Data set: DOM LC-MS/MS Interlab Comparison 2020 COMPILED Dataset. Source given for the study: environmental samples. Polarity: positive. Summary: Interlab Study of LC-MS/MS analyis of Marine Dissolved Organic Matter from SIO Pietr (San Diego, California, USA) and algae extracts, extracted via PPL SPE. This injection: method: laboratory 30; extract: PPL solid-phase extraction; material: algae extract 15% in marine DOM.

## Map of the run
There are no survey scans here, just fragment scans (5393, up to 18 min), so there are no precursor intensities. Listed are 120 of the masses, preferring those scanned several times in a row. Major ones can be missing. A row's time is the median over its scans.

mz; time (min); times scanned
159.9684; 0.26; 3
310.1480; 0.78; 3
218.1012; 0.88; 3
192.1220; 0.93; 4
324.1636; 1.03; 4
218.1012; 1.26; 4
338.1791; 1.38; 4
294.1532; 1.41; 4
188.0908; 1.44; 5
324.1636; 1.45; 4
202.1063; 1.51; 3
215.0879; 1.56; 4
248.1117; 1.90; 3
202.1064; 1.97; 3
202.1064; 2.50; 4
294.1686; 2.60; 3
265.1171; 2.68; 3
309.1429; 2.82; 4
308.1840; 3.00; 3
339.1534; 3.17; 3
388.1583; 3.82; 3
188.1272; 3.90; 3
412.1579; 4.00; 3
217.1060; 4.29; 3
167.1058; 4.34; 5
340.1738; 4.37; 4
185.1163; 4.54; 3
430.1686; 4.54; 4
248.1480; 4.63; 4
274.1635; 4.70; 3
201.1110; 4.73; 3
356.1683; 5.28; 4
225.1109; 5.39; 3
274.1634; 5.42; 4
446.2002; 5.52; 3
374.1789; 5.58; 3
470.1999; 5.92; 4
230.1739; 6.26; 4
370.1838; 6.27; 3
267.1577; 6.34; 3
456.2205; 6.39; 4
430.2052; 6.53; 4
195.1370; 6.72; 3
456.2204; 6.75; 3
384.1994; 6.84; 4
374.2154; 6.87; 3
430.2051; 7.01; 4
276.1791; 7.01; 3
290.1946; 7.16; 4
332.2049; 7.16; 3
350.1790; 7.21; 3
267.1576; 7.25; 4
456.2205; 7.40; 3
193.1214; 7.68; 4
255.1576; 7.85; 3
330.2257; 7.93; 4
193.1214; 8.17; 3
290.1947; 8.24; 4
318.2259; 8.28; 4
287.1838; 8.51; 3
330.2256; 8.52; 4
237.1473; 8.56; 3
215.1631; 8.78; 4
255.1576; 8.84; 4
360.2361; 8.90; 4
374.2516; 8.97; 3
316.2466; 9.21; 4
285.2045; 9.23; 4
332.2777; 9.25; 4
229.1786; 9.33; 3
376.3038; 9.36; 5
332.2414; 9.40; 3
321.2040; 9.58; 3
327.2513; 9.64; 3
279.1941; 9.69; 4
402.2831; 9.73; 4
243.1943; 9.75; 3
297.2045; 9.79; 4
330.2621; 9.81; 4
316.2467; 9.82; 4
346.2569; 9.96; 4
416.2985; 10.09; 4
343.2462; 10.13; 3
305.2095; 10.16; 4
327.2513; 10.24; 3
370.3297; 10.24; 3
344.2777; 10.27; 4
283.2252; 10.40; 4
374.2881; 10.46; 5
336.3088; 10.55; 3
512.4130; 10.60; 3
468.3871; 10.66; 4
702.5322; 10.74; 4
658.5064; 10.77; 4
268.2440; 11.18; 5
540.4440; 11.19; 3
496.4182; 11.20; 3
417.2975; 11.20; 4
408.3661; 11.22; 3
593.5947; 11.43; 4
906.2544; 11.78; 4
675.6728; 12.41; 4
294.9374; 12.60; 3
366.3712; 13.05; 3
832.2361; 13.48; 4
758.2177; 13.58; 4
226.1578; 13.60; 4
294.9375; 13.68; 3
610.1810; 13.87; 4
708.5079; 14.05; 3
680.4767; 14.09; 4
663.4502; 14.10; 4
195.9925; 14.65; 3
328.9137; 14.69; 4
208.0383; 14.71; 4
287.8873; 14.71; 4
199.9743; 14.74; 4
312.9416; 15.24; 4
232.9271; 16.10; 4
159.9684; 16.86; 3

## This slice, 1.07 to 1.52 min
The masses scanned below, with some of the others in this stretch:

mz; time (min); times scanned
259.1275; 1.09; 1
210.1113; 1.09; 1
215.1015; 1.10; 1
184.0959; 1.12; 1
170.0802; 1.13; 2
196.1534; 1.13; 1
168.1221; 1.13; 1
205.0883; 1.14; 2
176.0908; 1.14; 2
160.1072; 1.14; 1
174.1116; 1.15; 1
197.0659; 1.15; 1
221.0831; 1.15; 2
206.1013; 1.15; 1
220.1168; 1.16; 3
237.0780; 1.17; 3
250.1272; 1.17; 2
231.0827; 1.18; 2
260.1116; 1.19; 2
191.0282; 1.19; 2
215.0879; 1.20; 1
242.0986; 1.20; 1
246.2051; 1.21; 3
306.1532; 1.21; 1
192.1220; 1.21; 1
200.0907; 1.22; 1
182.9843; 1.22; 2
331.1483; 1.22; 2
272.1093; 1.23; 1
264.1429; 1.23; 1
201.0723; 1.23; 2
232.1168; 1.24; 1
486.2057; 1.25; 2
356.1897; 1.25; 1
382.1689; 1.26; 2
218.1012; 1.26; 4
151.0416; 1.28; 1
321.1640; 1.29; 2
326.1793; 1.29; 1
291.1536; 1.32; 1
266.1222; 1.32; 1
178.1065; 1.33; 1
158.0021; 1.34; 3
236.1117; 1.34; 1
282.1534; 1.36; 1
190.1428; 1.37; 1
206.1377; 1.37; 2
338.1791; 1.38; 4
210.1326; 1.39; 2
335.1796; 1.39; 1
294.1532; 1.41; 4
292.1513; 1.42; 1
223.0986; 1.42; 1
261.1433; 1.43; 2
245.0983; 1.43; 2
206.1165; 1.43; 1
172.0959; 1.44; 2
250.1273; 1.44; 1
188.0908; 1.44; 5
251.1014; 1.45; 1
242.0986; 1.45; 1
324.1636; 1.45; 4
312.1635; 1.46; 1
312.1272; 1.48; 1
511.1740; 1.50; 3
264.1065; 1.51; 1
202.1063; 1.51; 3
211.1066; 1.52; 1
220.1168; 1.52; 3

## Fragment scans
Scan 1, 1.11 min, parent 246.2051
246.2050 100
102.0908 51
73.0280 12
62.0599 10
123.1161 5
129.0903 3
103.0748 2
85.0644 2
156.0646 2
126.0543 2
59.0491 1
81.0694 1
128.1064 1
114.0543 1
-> Likely CC1(C)CC(OCCO)CC(C)(C)N1CCO (C13H27NO3, [M+H]+).
Peak formulas, by exact mass:
  62.0599: C2H8NO+
  73.0280: C3H5O2+
  102.0908: C5H12NO+
  103.0748: C5H11O2+
  123.1161: C9H15+
  129.0903: C7H13O2+
  246.2050: precursor
Candidates for C13H27NO3 [M+H]+, with the chance of each:
  CC1(C)CC(OCCO)CC(C)(C)N1CCO: 72%
  1,3-bis(2-hydroxyethyl)-2,2,6,6-tetramethylpiperidin-4-ol, CC1(C)CC(O)C(CCO)C(C)(C)N1CCO: 3%
  something else: 25%

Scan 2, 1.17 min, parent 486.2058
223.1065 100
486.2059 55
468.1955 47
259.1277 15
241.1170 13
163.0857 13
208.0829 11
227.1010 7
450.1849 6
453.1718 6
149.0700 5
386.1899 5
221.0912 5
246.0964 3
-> Tentative composition C21H32N3O10+.
Peak formulas, by exact mass:
  149.0700: C8H9N2O+
  163.0857: C9H11N2O+
  208.0829: C10H12N2O3+•
  221.0912: C11H13N2O3+
  223.1065: C11H15N2O3+
  227.1010: C10H15N2O4+
  241.1170: C11H17N2O4+
  259.1277: C11H19N2O5+
  386.1899: C17H28N3O7+
  450.1849: C21H28N3O8+
  468.1955: C21H30N3O9+
  486.2059: precursor

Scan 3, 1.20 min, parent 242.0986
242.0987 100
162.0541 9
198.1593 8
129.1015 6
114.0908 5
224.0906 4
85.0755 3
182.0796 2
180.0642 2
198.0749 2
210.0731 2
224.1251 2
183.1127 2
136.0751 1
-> The ion is C9H17NNaO5+. Another ion of the same compound would help confirm this.

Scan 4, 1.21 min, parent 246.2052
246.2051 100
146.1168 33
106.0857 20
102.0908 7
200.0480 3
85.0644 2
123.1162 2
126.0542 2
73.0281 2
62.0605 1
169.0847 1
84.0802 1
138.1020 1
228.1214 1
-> Likely formula C13H27NO3 ([M+H]+, ion C13H28NO3+).
Peak formulas, by exact mass:
  62.0605: C2H8NO+
  73.0281: C3H5O2+
  85.0644: C5H9O+
  102.0908: C5H12NO+
  106.0857: C4H12NO2+
  123.1162: C9H15+
  146.1168: C7H16NO2+
  246.2051: precursor
Candidates for C13H27NO3 [M+H]+, with the chance of each:
  CC1(C)CC(O)CC(C)(C)N1CCOCCO (in silico): 17%
  CC(C)(O)CON1C(C)(C)CC(O)CC1(C)C: 9%
  something else: 74%

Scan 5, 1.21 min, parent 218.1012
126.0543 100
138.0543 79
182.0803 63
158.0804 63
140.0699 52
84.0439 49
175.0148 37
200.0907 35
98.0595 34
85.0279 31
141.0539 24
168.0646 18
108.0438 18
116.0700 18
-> The ion is C9H16NO5+. May be an in-source fragment.
Peak formulas, by exact mass:
  84.0439: C4H6NO+
  85.0279: C4H5O2+
  98.0595: C5H8NO+
  108.0438: C6H6NO+
  116.0700: C5H10NO2+
  126.0543: C6H8NO2+
  138.0543: C7H8NO2+
  140.0699: C7H10NO2+
  141.0539: C7H9O3+
  158.0804: C7H12NO3+
  168.0646: C8H10NO3+
  182.0803: C9H12NO3+
  200.0907: C9H14NO4+

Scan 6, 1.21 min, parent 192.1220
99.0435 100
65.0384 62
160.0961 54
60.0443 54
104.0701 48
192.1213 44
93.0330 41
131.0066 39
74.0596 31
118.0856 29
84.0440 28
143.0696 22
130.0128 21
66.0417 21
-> Likely formula C8H17NO4 ([M+H]+, ion C8H18NO4+).
Peak formulas, by exact mass:
  60.0443: C2H6NO+
  65.0384: C5H5+
  74.0596: C3H8NO+
  84.0440: C4H6NO+
  93.0330: C6H5O+
  99.0435: C5H7O2+
  104.0701: C4H10NO2+
  118.0856: C5H12NO2+
  143.0696: C7H11O3+
  160.0961: C7H14NO3+
  192.1213: precursor

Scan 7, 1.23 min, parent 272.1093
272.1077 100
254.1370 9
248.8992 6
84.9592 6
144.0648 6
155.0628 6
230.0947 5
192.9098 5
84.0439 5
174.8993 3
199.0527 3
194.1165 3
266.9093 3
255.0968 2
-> The ion is C10H19NNaO6+. Another ion of the same compound would help confirm this.

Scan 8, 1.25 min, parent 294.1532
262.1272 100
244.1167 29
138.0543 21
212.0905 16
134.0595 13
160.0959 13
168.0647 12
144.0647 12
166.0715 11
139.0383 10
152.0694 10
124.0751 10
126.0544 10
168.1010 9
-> Likely formula C12H23NO7 ([M+H]+, ion C12H24NO7+).
Peak formulas, by exact mass:
  124.0751: C7H10NO+
  126.0544: C6H8NO2+
  134.0595: C8H8NO+
  138.0543: C7H8NO2+
  139.0383: C7H7O3+
  144.0647: C6H10NO3+
  152.0694: C8H10NO2+
  160.0959: C7H14NO3+
  168.1010: C9H14NO2+
  212.0905: C10H14NO4+
  244.1167: C11H18NO5+
  262.1272: C11H20NO6+

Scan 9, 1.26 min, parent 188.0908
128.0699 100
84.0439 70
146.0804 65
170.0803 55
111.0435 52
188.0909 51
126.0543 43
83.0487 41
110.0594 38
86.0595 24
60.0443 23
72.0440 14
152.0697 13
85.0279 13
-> The ion is C8H14NO4+. Likely class: Organooxygen compounds. May be an in-source fragment.
Peak formulas, by exact mass:
  60.0443: C2H6NO+
  72.0440: C3H6NO+
  83.0487: C5H7O+
  84.0439: C4H6NO+
  85.0279: C4H5O2+
  86.0595: C4H8NO+
  110.0594: C6H8NO+
  111.0435: C6H7O2+
  126.0543: C6H8NO2+
  128.0699: C6H10NO2+
  146.0804: C6H12NO3+
  152.0697: C8H10NO2+
  170.0803: C8H12NO3+
  188.0909: precursor

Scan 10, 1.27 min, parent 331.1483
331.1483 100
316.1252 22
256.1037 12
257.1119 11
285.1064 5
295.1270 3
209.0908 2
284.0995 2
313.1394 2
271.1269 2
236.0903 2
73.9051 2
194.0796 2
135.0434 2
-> Likely formula C14H22N2O7 ([M+H]+, ion C14H23N2O7+).
Peak formulas, by exact mass:
  135.0434: C8H7O2+
  194.0796: C10H12NO3+
  209.0908: C10H13N2O3+
  236.0903: C12H14NO4+
  256.1037: C11H16N2O5+•
  257.1119: C11H17N2O5+
  271.1269: C12H19N2O5+
  285.1064: C12H17N2O6+
  295.1270: C14H19N2O5+
  316.1252: C13H20N2O7+•
  331.1483: precursor

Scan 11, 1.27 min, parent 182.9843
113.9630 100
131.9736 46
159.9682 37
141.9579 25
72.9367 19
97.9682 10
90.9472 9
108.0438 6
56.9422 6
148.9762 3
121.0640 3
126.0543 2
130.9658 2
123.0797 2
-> Reads as inorganic or metal-containing ion.

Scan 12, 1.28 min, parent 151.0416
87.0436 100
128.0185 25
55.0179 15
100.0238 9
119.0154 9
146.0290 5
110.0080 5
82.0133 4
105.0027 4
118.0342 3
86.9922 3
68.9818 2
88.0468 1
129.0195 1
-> Likely formula C5H10O3S ([M+H]+, ion C5H11O3S+).
Peak formulas, by exact mass:
  55.0179: C3H3O+
  87.0436: C4H7O2+
  119.0154: C4H7O2S+

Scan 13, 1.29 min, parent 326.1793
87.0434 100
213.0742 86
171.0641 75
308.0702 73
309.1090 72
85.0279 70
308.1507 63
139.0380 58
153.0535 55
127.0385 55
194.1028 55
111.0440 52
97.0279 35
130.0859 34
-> Tentative composition C13H28NO8+. The call may need more than this one scan.
Peak formulas, by exact mass:
  85.0279: C4H5O2+
  87.0434: C4H7O2+
  97.0279: C5H5O2+
  111.0440: C6H7O2+
  127.0385: C6H7O3+
  139.0380: C7H7O3+
  153.0535: C8H9O3+
  171.0641: C8H11O4+
  213.0742: C10H13O5+

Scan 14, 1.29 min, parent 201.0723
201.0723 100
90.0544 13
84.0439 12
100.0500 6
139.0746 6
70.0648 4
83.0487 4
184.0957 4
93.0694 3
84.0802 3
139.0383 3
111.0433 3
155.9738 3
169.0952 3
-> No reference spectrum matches. Formula: undetermined. Low-mass fragments fit 100.0500 C3H6N3O+, 84.0439 C4H6NO+. Commonly read as 84.0439 (glutamate or glutamine fragment), though other structures fit.

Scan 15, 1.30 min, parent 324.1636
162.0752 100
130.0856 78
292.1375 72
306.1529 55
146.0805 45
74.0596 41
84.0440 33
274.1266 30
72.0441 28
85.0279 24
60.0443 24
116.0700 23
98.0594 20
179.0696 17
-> The ion is C13H26NO8+.
Peak formulas, by exact mass:
  60.0443: C2H6NO+
  72.0441: C3H6NO+
  74.0596: C3H8NO+
  84.0440: C4H6NO+
  85.0279: C4H5O2+
  98.0594: C5H8NO+
  116.0700: C5H10NO2+
  130.0856: C6H12NO2+
  146.0805: C6H12NO3+
  162.0752: C6H12NO4+
  179.0696: C10H11O3+
  274.1266: C12H20NO6+
  292.1375: C12H22NO7+
  306.1529: C13H24NO7+

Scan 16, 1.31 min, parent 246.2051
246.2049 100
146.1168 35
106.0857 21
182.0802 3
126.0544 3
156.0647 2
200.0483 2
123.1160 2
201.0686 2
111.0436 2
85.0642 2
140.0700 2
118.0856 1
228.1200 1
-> Likely formula C13H27NO3 ([M+H]+, ion C13H28NO3+).
Peak formulas, by exact mass:
  85.0642: C5H9O+
  106.0857: C4H12NO2+
  111.0436: C6H7O2+
  118.0856: C5H12NO2+
  123.1160: C9H15+
  146.1168: C7H16NO2+
  246.2049: precursor
Candidates for C13H27NO3 [M+H]+, with the chance of each:
  CC1(C)CC(O)CC(C)(C)N1CCOCCO (in silico): 17%
  CC(C)(O)CON1C(C)(C)CC(O)CC1(C)C: 9%
  something else: 74%

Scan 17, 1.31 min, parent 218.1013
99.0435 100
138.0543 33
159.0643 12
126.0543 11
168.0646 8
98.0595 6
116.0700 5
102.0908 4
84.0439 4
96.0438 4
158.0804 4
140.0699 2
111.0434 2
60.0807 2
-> The ion is C9H16NO5+. This scan alone may not settle the call.
Peak formulas, by exact mass:
  98.0595: C5H8NO+
  99.0435: C5H7O2+
  102.0908: C5H12NO+
  116.0700: C5H10NO2+
  126.0543: C6H8NO2+
  138.0543: C7H8NO2+
  159.0643: C7H11O4+
  168.0646: C8H10NO3+

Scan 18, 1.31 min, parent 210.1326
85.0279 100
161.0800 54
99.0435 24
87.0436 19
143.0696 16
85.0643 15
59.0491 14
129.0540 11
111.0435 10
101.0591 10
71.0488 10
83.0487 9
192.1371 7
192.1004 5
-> Likely formula C8H16O5 ([M+NH4]+, ion C8H20NO5+).
Peak formulas, by exact mass:
  59.0491: C3H7O+
  71.0488: C4H7O+
  83.0487: C5H7O+
  85.0279: C4H5O2+
  85.0643: C5H9O+
  87.0436: C4H7O2+
  99.0435: C5H7O2+
  101.0591: C5H9O2+
  111.0435: C6H7O2+
  129.0540: C6H9O3+
  143.0696: C7H11O3+
  161.0800: C7H13O4+

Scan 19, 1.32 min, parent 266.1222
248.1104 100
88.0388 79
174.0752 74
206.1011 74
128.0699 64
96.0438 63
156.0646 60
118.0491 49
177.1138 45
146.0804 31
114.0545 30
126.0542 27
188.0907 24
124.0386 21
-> Likely formula C10H19NO7 ([M+H]+, ion C10H20NO7+).
Peak formulas, by exact mass:
  88.0388: C3H6NO2+
  96.0438: C5H6NO+
  114.0545: C5H8NO2+
  118.0491: C4H8NO3+
  124.0386: C6H6NO2+
  126.0542: C6H8NO2+
  128.0699: C6H10NO2+
  146.0804: C6H12NO3+
  156.0646: C7H10NO3+
  174.0752: C7H12NO4+
  188.0907: C8H14NO4+
  206.1011: C8H16NO5+

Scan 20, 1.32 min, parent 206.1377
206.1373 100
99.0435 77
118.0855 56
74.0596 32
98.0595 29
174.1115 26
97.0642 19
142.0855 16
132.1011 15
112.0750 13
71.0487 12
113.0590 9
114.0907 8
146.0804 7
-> The ion is C9H20NO4+.
Peak formulas, by exact mass:
  71.0487: C4H7O+
  74.0596: C3H8NO+
  97.0642: C6H9O+
  98.0595: C5H8NO+
  99.0435: C5H7O2+
  112.0750: C6H10NO+
  113.0590: C6H9O2+
  114.0907: C6H12NO+
  118.0855: C5H12NO2+
  132.1011: C6H14NO2+
  142.0855: C7H12NO2+
  146.0804: C6H12NO3+
  174.1115: C8H16NO3+
  206.1373: precursor

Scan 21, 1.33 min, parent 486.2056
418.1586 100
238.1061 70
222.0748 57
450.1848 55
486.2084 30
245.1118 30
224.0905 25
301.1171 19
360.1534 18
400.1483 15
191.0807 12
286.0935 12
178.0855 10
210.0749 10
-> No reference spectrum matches. Formula: undetermined. Precursor loses 2 H2O to 450.1848.

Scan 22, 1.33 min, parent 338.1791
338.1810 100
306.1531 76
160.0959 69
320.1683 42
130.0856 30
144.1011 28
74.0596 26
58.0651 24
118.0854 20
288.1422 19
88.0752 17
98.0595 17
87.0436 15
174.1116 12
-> The ion is C14H28NO8+.
Peak formulas, by exact mass:
  58.0651: C3H8N+
  74.0596: C3H8NO+
  87.0436: C4H7O2+
  88.0752: C4H10NO+
  98.0595: C5H8NO+
  118.0854: C5H12NO2+
  130.0856: C6H12NO2+
  144.1011: C7H14NO2+
  160.0959: C7H14NO3+
  174.1116: C8H16NO3+
  288.1422: C13H22NO6+
  306.1531: C13H24NO7+
  320.1683: C14H26NO7+
  338.1810: precursor

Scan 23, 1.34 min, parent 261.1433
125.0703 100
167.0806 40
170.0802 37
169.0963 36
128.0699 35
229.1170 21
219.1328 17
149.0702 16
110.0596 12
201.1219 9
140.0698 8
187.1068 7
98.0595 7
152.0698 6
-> Likely formula C11H20N2O5 ([M+H]+, ion C11H21N2O5+).
Peak formulas, by exact mass:
  98.0595: C5H8NO+
  110.0596: C6H8NO+
  125.0703: C6H9N2O+
  128.0699: C6H10NO2+
  140.0698: C7H10NO2+
  149.0702: C8H9N2O+
  152.0698: C8H10NO2+
  167.0806: C8H11N2O2+
  169.0963: C8H13N2O2+
  170.0802: C8H12NO3+
  187.1068: C8H15N2O3+
  201.1219: C9H17N2O3+
  219.1328: C9H19N2O4+
  229.1170: C10H17N2O4+

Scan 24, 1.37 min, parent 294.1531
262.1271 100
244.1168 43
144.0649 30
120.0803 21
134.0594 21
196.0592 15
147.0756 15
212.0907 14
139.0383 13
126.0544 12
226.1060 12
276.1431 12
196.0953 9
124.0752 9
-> Likely formula C12H23NO7 ([M+H]+, ion C12H24NO7+).
Peak formulas, by exact mass:
  120.0803: C8H10N+
  124.0752: C7H10NO+
  126.0544: C6H8NO2+
  134.0594: C8H8NO+
  139.0383: C7H7O3+
  144.0649: C6H10NO3+
  196.0592: C9H10NO4+
  196.0953: C10H14NO3+
  212.0907: C10H14NO4+
  226.1060: C11H16NO4+
  244.1168: C11H18NO5+
  262.1271: C11H20NO6+
  276.1431: C12H22NO6+

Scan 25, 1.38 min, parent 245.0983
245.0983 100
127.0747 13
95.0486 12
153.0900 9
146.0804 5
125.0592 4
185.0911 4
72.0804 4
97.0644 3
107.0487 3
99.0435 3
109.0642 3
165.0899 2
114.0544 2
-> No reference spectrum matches. Formula: undetermined. Low-mass fragments fit 109.0642 C7H9O+, 107.0487 C7H7O+, 95.0486 C6H7O+.

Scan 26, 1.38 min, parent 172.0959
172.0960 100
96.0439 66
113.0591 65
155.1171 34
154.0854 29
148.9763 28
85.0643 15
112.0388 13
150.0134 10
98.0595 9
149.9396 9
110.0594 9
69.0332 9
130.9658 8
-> The ion is C8H14NO3+.
Peak formulas, by exact mass:
  69.0332: C4H5O+
  85.0643: C5H9O+
  96.0439: C5H6NO+
  98.0595: C5H8NO+
  110.0594: C6H8NO+
  112.0388: C5H6NO2+
  113.0591: C6H9O2+
  154.0854: C8H12NO2+
  172.0960: precursor

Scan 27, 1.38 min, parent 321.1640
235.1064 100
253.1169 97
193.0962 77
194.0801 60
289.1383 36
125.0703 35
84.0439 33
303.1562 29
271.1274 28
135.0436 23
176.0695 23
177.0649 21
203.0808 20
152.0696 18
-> Likely formula C13H24N2O7 ([M+H]+, ion C13H25N2O7+).
Peak formulas, by exact mass:
  84.0439: C4H6NO+
  125.0703: C6H9N2O+
  135.0436: C8H7O2+
  152.0696: C8H10NO2+
  176.0695: C10H10NO2+
  193.0962: C10H13N2O2+
  194.0801: C10H12NO3+
  203.0808: C11H11N2O2+
  235.1064: C12H15N2O3+
  253.1169: C12H17N2O4+
  271.1274: C12H19N2O5+
  289.1383: C12H21N2O6+

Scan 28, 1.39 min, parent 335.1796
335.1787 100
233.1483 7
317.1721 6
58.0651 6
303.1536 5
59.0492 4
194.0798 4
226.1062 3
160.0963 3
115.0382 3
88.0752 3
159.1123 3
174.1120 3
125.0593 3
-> Tentative composition C14H27N2O7+. Another ion of the same compound would help confirm this.
Peak formulas, by exact mass:
  58.0651: C3H8N+
  59.0492: C3H7O+
  88.0752: C4H10NO+
  115.0382: C5H7O3+
  125.0593: C7H9O2+
  159.1123: C7H15N2O2+
  160.0963: C7H14NO3+
  174.1120: C8H16NO3+
  226.1062: C11H16NO4+
  233.1483: C10H21N2O4+
  303.1536: C13H23N2O6+
  335.1787: precursor

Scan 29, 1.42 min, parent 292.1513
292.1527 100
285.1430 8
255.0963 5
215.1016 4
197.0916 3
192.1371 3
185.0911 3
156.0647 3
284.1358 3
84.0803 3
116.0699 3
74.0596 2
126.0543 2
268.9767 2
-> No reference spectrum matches. Formula: undetermined. Low-mass fragments fit 156.0647 C7H10NO3+, 126.0543 C6H8NO2+, 116.0699 C5H10NO2+, 84.0803 C5H10N+, 74.0596 C3H8NO+. Commonly read as 84.0803 (lysine or pipecolate immonium), though other structures fit.

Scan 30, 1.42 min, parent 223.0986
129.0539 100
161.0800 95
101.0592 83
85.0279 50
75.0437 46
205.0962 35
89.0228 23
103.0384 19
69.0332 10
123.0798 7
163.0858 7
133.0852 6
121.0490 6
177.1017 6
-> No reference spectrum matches. Candidate ion formulas, none certain: C9H19O4S+, score 0.74. If right, neutral C9H18O4S, [M+H]+. If C9H19O4S+: assigned ions: 161.0800 C7H13O4+, 133.0852 C6H13O3+, 129.0539 C6H9O3+, 123.0798 C8H11O+, 121.0490 C4H9O4+, 103.0384 C4H7O3+, 101.0592 C5H9O2+, 89.0228 C3H5O3+, 85.0279 C4H5O2+, 75.0437 C3H7O2+, 69.0332 C4H5O+.

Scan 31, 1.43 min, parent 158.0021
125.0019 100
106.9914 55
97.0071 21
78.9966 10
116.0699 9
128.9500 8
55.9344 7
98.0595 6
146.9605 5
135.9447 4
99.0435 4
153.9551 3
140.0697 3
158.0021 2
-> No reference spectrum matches. Formula: undetermined.

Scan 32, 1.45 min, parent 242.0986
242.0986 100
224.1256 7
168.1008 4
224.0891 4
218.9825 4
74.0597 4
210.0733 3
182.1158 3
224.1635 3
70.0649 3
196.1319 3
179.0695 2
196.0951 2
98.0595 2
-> Tentative composition C9H17NNaO5+. This scan alone may not settle the call.

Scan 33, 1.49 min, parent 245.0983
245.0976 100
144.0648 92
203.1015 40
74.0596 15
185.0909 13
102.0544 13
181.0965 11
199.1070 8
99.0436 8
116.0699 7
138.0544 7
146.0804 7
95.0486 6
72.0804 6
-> Tentative composition C9H18NaO6+. Another ion of the same compound would help confirm this. Much of the strong signal is not assigned to this ion.

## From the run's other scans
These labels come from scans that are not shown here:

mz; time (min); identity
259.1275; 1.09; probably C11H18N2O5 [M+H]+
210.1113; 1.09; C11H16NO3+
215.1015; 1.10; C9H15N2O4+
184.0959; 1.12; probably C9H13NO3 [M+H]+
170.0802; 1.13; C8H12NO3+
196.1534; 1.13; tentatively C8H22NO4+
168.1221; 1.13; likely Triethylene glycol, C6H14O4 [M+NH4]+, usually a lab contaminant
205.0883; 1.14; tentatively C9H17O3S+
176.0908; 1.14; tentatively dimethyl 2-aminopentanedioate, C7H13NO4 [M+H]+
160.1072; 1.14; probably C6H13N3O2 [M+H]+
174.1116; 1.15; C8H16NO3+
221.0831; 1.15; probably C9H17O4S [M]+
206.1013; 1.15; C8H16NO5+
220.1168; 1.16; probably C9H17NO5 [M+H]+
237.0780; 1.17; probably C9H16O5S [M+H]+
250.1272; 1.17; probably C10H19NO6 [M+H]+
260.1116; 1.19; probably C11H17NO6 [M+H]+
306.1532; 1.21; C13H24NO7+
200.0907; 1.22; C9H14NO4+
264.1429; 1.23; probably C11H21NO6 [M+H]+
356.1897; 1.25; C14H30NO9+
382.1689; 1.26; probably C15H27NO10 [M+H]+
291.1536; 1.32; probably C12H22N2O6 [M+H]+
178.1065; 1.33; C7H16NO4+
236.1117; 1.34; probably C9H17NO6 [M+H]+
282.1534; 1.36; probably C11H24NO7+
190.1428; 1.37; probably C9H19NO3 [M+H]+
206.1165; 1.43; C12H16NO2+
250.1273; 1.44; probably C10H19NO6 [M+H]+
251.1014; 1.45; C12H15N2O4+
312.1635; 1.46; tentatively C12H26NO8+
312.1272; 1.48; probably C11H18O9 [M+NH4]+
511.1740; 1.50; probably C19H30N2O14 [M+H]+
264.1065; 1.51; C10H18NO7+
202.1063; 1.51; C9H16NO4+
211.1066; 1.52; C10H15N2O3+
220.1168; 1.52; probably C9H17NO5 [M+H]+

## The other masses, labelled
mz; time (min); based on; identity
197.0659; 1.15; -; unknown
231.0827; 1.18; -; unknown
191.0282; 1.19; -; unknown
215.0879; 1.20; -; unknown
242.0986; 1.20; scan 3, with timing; probably [M+Na]+ of the molecule that gives 220.1168 (C9H17NO5)
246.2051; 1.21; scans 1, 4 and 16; likely CC1(C)CC(OCCO)CC(C)(C)N1CCO, C13H27NO3 [M+H]+, usually a lab contaminant
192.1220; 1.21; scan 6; probably C8H17NO4 [M+H]+
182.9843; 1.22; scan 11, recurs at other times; probably an inorganic or metal-containing ion (perhaps background, or a peak's tail)
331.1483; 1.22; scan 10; probably C14H22N2O7 [M+H]+
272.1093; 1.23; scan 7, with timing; probably [M+Na]+ of the molecule that gives 250.1272 (C10H19NO6)
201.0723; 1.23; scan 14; unknown
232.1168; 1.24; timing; probably [M+H-H2O]+ of the molecule that gives 250.1272 (C10H19NO6)
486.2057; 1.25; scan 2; tentatively C21H32N3O10+
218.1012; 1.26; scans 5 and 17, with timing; probably [M+H-H2O]+ of the molecule that gives 236.1117 (C9H17NO6)
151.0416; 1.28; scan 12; probably C5H10O3S [M+H]+
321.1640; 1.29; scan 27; probably C13H24N2O7 [M+H]+
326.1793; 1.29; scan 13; tentatively C13H28NO8+
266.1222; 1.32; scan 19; probably C10H19NO7 [M+H]+
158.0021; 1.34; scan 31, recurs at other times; unknown (perhaps background, or a peak's tail)
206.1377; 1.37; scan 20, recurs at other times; C9H20NO4+ (perhaps background, or a peak's tail)
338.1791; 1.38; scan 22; C14H28NO8+
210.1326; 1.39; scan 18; probably C8H16O5 [M+NH4]+
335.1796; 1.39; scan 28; tentatively C14H27N2O7+
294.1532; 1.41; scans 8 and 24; probably C12H23NO7 [M+H]+
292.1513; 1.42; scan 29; unknown
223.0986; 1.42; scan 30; unknown
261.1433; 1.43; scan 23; probably C11H20N2O5 [M+H]+
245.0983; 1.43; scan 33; tentatively C9H18NaO6+ (the spectrum may be mixed)
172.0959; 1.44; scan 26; C8H14NO3+
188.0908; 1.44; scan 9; C8H14NO4+
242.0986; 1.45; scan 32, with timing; probably [M+Na]+ of the molecule that gives 220.1168 (C9H17NO5)
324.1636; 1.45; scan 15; C13H26NO8+

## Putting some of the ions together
- At 1.16 min, 2 masses probably come from one molecule, C9H17NO5: 220.1168 [M+H]+ and 242.0986 [M+Na]+.
- At 1.17 min, 3 masses probably come from one molecule, C10H19NO6: 250.1272 [M+H]+, 272.1093 [M+Na]+ and 232.1168 [M+H-H2O]+.
- At 1.34 min, 2 masses probably come from one molecule, C9H17NO6: 236.1117 [M+H]+ and 218.1012 [M+H-H2O]+.
- At 1.52 min, 2 masses probably come from one molecule, C9H17NO5: 220.1168 [M+H]+ and 242.0986 [M+Na]+.